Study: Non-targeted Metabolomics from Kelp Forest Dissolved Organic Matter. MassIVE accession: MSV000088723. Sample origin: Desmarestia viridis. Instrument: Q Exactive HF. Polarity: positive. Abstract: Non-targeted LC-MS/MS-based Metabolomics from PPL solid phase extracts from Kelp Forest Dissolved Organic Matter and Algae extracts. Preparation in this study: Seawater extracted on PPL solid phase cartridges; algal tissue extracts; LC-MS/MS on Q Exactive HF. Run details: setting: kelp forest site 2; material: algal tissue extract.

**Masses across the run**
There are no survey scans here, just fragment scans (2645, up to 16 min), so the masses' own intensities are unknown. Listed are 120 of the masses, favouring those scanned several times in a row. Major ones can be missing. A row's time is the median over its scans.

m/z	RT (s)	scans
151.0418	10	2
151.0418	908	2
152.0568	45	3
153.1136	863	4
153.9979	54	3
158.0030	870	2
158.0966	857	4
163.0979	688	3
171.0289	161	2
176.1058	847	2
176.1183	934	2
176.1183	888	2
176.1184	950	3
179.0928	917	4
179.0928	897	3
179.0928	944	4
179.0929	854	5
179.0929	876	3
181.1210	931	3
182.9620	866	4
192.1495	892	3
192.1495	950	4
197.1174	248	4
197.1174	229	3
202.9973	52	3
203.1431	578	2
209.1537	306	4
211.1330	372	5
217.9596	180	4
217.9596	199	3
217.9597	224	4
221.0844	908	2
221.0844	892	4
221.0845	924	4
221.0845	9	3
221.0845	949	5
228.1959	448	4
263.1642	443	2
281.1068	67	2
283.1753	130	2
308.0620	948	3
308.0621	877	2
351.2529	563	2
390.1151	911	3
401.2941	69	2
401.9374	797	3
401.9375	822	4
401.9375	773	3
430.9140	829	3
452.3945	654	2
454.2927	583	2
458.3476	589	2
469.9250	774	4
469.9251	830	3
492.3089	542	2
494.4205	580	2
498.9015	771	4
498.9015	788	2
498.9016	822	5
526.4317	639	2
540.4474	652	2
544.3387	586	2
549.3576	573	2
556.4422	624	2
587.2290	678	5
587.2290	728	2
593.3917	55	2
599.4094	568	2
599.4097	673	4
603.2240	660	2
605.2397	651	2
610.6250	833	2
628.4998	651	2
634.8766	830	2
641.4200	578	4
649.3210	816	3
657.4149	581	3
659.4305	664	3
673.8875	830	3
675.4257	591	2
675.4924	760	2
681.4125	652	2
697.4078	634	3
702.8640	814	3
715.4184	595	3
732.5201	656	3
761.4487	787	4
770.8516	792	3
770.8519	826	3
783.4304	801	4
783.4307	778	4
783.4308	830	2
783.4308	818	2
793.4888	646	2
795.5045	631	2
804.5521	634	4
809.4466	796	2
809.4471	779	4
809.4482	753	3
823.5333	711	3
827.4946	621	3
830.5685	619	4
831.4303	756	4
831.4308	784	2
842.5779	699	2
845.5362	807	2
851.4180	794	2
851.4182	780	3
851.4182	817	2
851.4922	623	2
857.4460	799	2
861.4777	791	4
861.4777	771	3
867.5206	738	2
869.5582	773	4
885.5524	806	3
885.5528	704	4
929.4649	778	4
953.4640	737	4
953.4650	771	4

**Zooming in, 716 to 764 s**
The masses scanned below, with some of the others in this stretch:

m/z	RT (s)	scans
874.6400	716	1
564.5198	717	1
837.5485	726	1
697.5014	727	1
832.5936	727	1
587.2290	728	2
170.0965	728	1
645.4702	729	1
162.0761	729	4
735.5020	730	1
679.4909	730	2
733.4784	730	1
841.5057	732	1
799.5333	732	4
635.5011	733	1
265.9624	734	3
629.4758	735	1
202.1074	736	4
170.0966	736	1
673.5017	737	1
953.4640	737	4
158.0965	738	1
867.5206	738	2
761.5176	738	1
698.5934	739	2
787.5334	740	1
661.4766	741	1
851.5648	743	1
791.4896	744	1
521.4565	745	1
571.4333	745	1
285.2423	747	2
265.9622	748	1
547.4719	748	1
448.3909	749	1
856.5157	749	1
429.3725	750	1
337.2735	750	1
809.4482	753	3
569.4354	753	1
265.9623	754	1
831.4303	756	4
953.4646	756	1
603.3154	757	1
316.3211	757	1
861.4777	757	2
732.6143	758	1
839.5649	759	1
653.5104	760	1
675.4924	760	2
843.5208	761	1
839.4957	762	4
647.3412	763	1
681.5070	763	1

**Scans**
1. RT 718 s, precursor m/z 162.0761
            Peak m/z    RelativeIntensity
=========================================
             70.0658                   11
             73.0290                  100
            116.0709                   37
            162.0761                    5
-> Composition C6H12NO4+; not identified further.
Peak formulas, by exact mass:
- 70.0658 C4H8N+ loss of C2H4O4
- 73.0290 C3H5O2+ loss of C3H7NO2
- 116.0709 C5H10NO2+ loss of CH2O2
- 162.0761 precursor

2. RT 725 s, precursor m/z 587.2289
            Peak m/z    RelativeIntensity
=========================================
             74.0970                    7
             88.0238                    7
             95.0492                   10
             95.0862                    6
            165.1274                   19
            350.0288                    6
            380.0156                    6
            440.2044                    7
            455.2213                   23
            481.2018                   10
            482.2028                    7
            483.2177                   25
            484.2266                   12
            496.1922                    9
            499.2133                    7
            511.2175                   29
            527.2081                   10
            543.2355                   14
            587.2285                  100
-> Best ion formula, uncertain: C35H31N4O5+.

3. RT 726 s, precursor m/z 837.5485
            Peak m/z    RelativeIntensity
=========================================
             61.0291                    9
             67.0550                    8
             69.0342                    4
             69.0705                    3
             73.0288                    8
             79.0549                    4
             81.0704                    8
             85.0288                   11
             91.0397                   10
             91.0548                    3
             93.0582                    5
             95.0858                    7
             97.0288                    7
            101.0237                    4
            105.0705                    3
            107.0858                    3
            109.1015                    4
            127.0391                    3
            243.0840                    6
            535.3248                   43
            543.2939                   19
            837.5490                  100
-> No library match. No confident formula. Small ions: 127.0391 C6H7O3+, 109.1015 C8H13+, 107.0858 C8H11+, 105.0705 C8H9+, 101.0237 C4H5O3+, 97.0288 C5H5O2+, 95.0858 C7H11+, 91.0548 C7H7+, 91.0397 C3H7O3+, 85.0288 C4H5O2+, 81.0704 C6H9+, 79.0549 C6H7+, 73.0288 C3H5O2+, 69.0705 C5H9+, 69.0342 C4H5O+, 61.0291 C2H5O2+.

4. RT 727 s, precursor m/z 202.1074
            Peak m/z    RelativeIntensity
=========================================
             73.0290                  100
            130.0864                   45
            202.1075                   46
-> Composition C9H16NO4+; not identified further. Class: Carboxylic acids and derivatives.
Peak formulas, by exact mass:
- 73.0290 C3H5O2+
- 130.0864 C6H12NO2+ loss of C3H4O2
- 202.1075 precursor

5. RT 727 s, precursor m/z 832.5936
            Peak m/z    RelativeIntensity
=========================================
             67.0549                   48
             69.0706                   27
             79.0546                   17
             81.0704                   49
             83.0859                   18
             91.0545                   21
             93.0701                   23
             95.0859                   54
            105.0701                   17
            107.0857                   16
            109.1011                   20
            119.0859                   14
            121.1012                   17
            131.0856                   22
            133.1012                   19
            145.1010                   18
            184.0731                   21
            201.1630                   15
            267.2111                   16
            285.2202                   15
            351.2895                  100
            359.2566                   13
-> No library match. No confident formula. Small ions: 133.1012 C10H13+, 131.0856 C10H11+, 121.1012 C9H13+, 119.0859 C9H11+, 107.0857 C8H11+, 105.0701 C8H9+, 95.0859 C7H11+, 93.0701 C7H9+, 91.0545 C7H7+, 83.0859 C6H11+, 81.0704 C6H9+, 79.0546 C6H7+, 67.0549 C5H7+. Commonly read as 91.0545 (benzyl or tropylium), though other structures fit.

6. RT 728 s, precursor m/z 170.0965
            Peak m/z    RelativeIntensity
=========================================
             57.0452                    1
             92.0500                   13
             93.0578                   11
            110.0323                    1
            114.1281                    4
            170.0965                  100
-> Composition C12H12N+; not identified further. Class: Benzene and substituted derivatives.
Peak formulas, by exact mass:
- 92.0500 C6H6N+ loss of C6H6
- 93.0578 C6H7N+•
- 170.0965 precursor

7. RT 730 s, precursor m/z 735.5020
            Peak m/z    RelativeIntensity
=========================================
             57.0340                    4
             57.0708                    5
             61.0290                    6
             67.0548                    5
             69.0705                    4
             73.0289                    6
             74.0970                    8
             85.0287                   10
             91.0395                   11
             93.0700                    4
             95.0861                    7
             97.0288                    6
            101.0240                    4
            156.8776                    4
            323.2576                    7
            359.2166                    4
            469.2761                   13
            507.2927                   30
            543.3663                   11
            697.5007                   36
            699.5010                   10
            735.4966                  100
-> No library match. No confident formula. Small ions: 101.0240 C4H5O3+, 97.0288 C5H5O2+, 95.0861 C7H11+, 93.0700 C7H9+, 91.0395 C3H7O3+, 85.0287 C4H5O2+, 74.0970 C4H12N+, 73.0289 C3H5O2+, 69.0705 C5H9+, 67.0548 C5H7+, 61.0290 C2H5O2+, 57.0340 C3H5O+.

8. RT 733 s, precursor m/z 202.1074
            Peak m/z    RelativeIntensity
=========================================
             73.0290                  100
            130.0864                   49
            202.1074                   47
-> Composition C9H16NO4+; not identified further. Class: Carboxylic acids and derivatives.
Peak formulas, by exact mass:
- 73.0290 C3H5O2+
- 130.0864 C6H12NO2+ loss of C3H4O2
- 202.1074 precursor

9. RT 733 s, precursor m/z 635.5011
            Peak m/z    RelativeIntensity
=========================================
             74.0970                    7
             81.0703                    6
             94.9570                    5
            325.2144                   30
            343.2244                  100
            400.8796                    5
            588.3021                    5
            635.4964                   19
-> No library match. No confident formula. Small ions: 81.0703 C6H9+, 74.0970 C4H12N+.

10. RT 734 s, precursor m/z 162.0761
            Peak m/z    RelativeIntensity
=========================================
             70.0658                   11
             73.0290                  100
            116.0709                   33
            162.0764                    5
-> Composition C6H12NO4+; not identified further.
Peak formulas, by exact mass:
- 70.0658 C4H8N+ loss of C2H4O4
- 73.0290 C3H5O2+ loss of C3H7NO2
- 116.0709 C5H10NO2+ loss of CH2O2
- 162.0764 precursor

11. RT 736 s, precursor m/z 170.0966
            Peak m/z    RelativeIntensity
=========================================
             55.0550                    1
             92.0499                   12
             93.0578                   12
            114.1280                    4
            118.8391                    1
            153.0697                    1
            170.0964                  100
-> Composition C12H12N+; not identified further. Class: Benzene and substituted derivatives.
Peak formulas, by exact mass:
- 55.0550 C4H7+
- 92.0499 C6H6N+ loss of C6H6
- 93.0578 C6H7N+•
- 153.0697 C12H9+ loss of NH3
- 170.0964 precursor

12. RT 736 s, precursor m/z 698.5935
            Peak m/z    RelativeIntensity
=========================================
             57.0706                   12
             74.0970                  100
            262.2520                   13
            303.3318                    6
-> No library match. Formula candidates: C41H80NO7+, score 0.56. Top candidate: [M+H]+ of C41H79NO7. Under C41H80NO7+: assigned ions: 74.0970 C4H12N+, 57.0706 C4H9+.

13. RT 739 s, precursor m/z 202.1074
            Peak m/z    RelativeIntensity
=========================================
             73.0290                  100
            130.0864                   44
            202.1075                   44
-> Composition C9H16NO4+; not identified further. Class: Carboxylic acids and derivatives.
Peak formulas, by exact mass:
- 73.0290 C3H5O2+
- 130.0864 C6H12NO2+ loss of C3H4O2
- 202.1075 precursor

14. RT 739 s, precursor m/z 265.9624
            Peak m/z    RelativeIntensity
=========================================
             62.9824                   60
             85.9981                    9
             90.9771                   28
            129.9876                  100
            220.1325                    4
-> Likely inorganic or metal-containing ion.

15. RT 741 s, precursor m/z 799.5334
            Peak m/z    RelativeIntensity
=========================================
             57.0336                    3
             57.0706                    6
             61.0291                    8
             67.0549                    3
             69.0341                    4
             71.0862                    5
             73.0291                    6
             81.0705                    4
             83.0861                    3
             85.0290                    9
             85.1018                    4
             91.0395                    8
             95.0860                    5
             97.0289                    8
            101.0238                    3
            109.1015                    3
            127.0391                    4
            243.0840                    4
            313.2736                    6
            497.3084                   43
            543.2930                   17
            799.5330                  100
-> C45H76NaO10+; most likely C45H76O10 as [M+Na]+. No structure assigned.

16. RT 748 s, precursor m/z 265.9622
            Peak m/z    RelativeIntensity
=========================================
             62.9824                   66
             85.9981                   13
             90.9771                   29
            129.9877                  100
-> Likely inorganic or metal-containing ion.

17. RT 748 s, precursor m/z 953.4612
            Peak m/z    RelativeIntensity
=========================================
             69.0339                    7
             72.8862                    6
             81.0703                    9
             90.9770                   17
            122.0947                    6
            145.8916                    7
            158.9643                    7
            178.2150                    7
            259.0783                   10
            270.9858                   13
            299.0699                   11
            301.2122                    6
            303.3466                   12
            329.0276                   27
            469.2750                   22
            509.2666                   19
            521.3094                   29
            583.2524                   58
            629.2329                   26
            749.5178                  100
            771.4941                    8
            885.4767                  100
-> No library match. No confident formula. Small ions: 81.0703 C6H9+, 69.0339 C4H5O+.

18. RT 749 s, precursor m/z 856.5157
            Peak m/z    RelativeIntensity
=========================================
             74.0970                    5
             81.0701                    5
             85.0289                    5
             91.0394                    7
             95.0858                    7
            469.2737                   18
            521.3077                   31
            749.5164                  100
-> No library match. No confident formula. Small ions: 95.0858 C7H11+, 91.0394 C3H7O3+, 85.0289 C4H5O2+.

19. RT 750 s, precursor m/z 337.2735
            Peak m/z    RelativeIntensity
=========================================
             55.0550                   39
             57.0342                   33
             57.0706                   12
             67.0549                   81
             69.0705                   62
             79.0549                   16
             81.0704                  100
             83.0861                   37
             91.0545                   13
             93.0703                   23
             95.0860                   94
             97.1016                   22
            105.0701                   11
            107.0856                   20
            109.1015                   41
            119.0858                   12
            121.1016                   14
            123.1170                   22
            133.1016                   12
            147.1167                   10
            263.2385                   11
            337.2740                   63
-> Tentatively the lipid MG 18:2 (C21H38O4, [M+H-H2O]+).
Peak formulas, by exact mass:
- 55.0550 C4H7+
- 57.0342 C3H5O+
- 57.0706 C4H9+
- 67.0549 C5H7+
- 69.0705 C5H9+
- 79.0549 C6H7+
- 81.0704 C6H9+
- 83.0861 C6H11+
- 91.0545 C7H7+
- 93.0703 C7H9+
- 95.0860 C7H11+
- 97.1016 C7H13+
- 105.0701 C8H9+
- 107.0856 C8H11+
- 109.1015 C8H13+
- 119.0858 C9H11+
- 121.1016 C9H13+
- 123.1170 C9H15+
- 133.1016 C10H13+
- 147.1167 C11H15+
- 263.2385 C18H31O+ loss of C3H6O2
- 337.2740 precursor

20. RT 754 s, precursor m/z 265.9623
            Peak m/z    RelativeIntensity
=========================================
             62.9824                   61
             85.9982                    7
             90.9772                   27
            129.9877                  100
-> Likely inorganic or metal-containing ion.

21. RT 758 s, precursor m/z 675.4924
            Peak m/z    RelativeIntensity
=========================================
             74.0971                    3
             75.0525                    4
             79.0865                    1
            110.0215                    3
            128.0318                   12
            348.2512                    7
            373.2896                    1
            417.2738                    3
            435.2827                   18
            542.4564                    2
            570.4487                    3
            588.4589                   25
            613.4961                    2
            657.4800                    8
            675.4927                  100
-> Composition C37H68N2NaO7+; not identified further.

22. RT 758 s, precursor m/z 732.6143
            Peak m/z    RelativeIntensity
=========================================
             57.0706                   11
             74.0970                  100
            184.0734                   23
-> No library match. Formula candidates: C45H82NO6+, score 0.73. Small ions: 74.0970 C4H12N+.

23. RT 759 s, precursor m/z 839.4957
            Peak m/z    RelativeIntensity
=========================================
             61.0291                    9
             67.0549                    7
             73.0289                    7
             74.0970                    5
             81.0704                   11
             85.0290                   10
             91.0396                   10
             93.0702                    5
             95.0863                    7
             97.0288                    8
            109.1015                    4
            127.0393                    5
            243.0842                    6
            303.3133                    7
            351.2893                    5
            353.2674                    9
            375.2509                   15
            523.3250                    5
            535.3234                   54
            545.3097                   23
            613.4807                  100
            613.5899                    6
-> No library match. No confident formula. Small ions: 97.0288 C5H5O2+, 95.0863 C7H11+, 93.0702 C7H9+, 91.0396 C3H7O3+, 85.0290 C4H5O2+, 81.0704 C6H9+, 74.0970 C4H12N+, 73.0289 C3H5O2+, 67.0549 C5H7+, 61.0291 C2H5O2+.

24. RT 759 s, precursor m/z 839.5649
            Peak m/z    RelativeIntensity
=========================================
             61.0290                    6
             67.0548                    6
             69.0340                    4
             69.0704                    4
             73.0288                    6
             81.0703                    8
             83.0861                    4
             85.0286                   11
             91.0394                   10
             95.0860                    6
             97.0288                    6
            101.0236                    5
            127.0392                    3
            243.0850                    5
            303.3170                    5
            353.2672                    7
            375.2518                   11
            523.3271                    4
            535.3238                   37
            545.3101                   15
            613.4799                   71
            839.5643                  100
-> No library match. No confident formula. Small ions: 101.0236 C4H5O3+, 97.0288 C5H5O2+, 95.0860 C7H11+, 91.0394 C3H7O3+, 85.0286 C4H5O2+, 83.0861 C6H11+, 81.0703 C6H9+, 73.0288 C3H5O2+, 69.0704 C5H9+, 69.0340 C4H5O+, 67.0548 C5H7+, 61.0290 C2H5O2+.

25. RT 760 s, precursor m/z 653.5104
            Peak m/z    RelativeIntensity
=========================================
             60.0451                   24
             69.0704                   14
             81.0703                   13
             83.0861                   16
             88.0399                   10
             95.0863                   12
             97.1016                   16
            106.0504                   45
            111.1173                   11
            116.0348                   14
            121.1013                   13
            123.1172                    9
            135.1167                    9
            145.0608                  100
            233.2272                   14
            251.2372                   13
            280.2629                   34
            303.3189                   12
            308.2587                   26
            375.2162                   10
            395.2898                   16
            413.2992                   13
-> Tentatively CCCCCC=CCCCCCCCC(=O)OC(CCCCCCCC)CCCCCCCC(=O)NCC(=O)NC(CO)C(=O)O or a related isomer (C37H68N2O7, [M+H]+). Class: Carboxylic acids and derivatives.
Peak formulas, by exact mass:
- 60.0451 C2H6NO+
- 69.0704 C5H9+
- 81.0703 C6H9+
- 83.0861 C6H11+
- 88.0399 C3H6NO2+
- 95.0863 C7H11+
- 97.1016 C7H13+
- 106.0504 C3H8NO3+
- 111.1173 C8H15+
- 116.0348 C4H6NO3+
- 121.1013 C9H13+
- 123.1172 C9H15+
- 135.1167 C10H15+
- 145.0608 C5H9N2O3+
- 233.2272 C17H29+
- 251.2372 C17H31O+
- 308.2587 C19H34NO2+

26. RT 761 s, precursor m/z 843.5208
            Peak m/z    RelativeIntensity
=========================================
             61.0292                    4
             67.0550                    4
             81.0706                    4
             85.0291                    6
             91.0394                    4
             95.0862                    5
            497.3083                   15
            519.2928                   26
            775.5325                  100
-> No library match. No confident formula. Small ions: 95.0862 C7H11+, 85.0291 C4H5O2+.

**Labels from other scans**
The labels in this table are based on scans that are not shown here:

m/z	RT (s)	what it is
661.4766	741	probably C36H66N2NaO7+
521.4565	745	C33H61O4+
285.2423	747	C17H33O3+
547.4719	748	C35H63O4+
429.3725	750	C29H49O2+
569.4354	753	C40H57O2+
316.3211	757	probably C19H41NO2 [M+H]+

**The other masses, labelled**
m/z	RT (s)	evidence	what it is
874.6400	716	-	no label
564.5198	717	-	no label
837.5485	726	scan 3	no label
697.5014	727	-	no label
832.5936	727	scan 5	no label
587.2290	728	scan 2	tentatively C35H31N4O5+
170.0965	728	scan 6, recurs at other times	C12H12N+ (perhaps background, or a peak's tail)
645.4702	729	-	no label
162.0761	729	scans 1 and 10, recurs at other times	C6H12NO4+ (perhaps background, or a peak's tail)
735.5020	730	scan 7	no label
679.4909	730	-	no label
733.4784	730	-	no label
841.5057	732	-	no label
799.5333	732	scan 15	probably C45H76O10 [M+Na]+
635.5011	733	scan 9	no label
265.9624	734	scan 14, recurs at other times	probably an inorganic or metal-containing ion (perhaps background, or a peak's tail)
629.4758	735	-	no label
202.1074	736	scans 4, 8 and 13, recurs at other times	C9H16NO4+ (perhaps background, or a peak's tail)
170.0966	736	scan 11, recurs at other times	C12H12N+ (perhaps background, or a peak's tail)
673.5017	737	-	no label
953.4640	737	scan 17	no label
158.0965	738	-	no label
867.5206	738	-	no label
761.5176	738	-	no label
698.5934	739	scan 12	no label
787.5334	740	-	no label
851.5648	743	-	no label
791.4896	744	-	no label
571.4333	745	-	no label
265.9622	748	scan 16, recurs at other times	probably an inorganic or metal-containing ion (perhaps background, or a peak's tail)
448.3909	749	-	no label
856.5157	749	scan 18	no label
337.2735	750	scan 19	tentatively MG 18:2, C21H38O4 [M+H-H2O]+
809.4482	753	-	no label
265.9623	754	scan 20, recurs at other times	probably an inorganic or metal-containing ion (perhaps background, or a peak's tail)
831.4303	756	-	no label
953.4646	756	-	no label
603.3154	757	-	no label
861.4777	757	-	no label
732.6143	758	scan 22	no label
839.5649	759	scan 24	no label
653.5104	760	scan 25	tentatively CCCCCC=CCCCCCCCC(=O)OC(CCCCCCCC)CCCCCCCC(=O)NCC(=O)NC(CO)C(=O)O or an isomer, C37H68N2O7 [M+H]+
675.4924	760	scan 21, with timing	probably [M+Na]+ of the molecule that gives 653.5104 (C37H68N2O7)
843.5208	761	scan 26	no label
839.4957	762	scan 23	no label
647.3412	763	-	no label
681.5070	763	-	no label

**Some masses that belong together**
- At 760 s, 2 masses probably come from one molecule, tentatively CCCCCC=CCCCCCCCC(=O)OC(CCCCCCCC)CCCCCCCC(=O)NCC(=O)NC(CO)C(=O)O or an isomer (C37H68N2O7): 653.5104 [M+H]+ and 675.4924 [M+Na]+.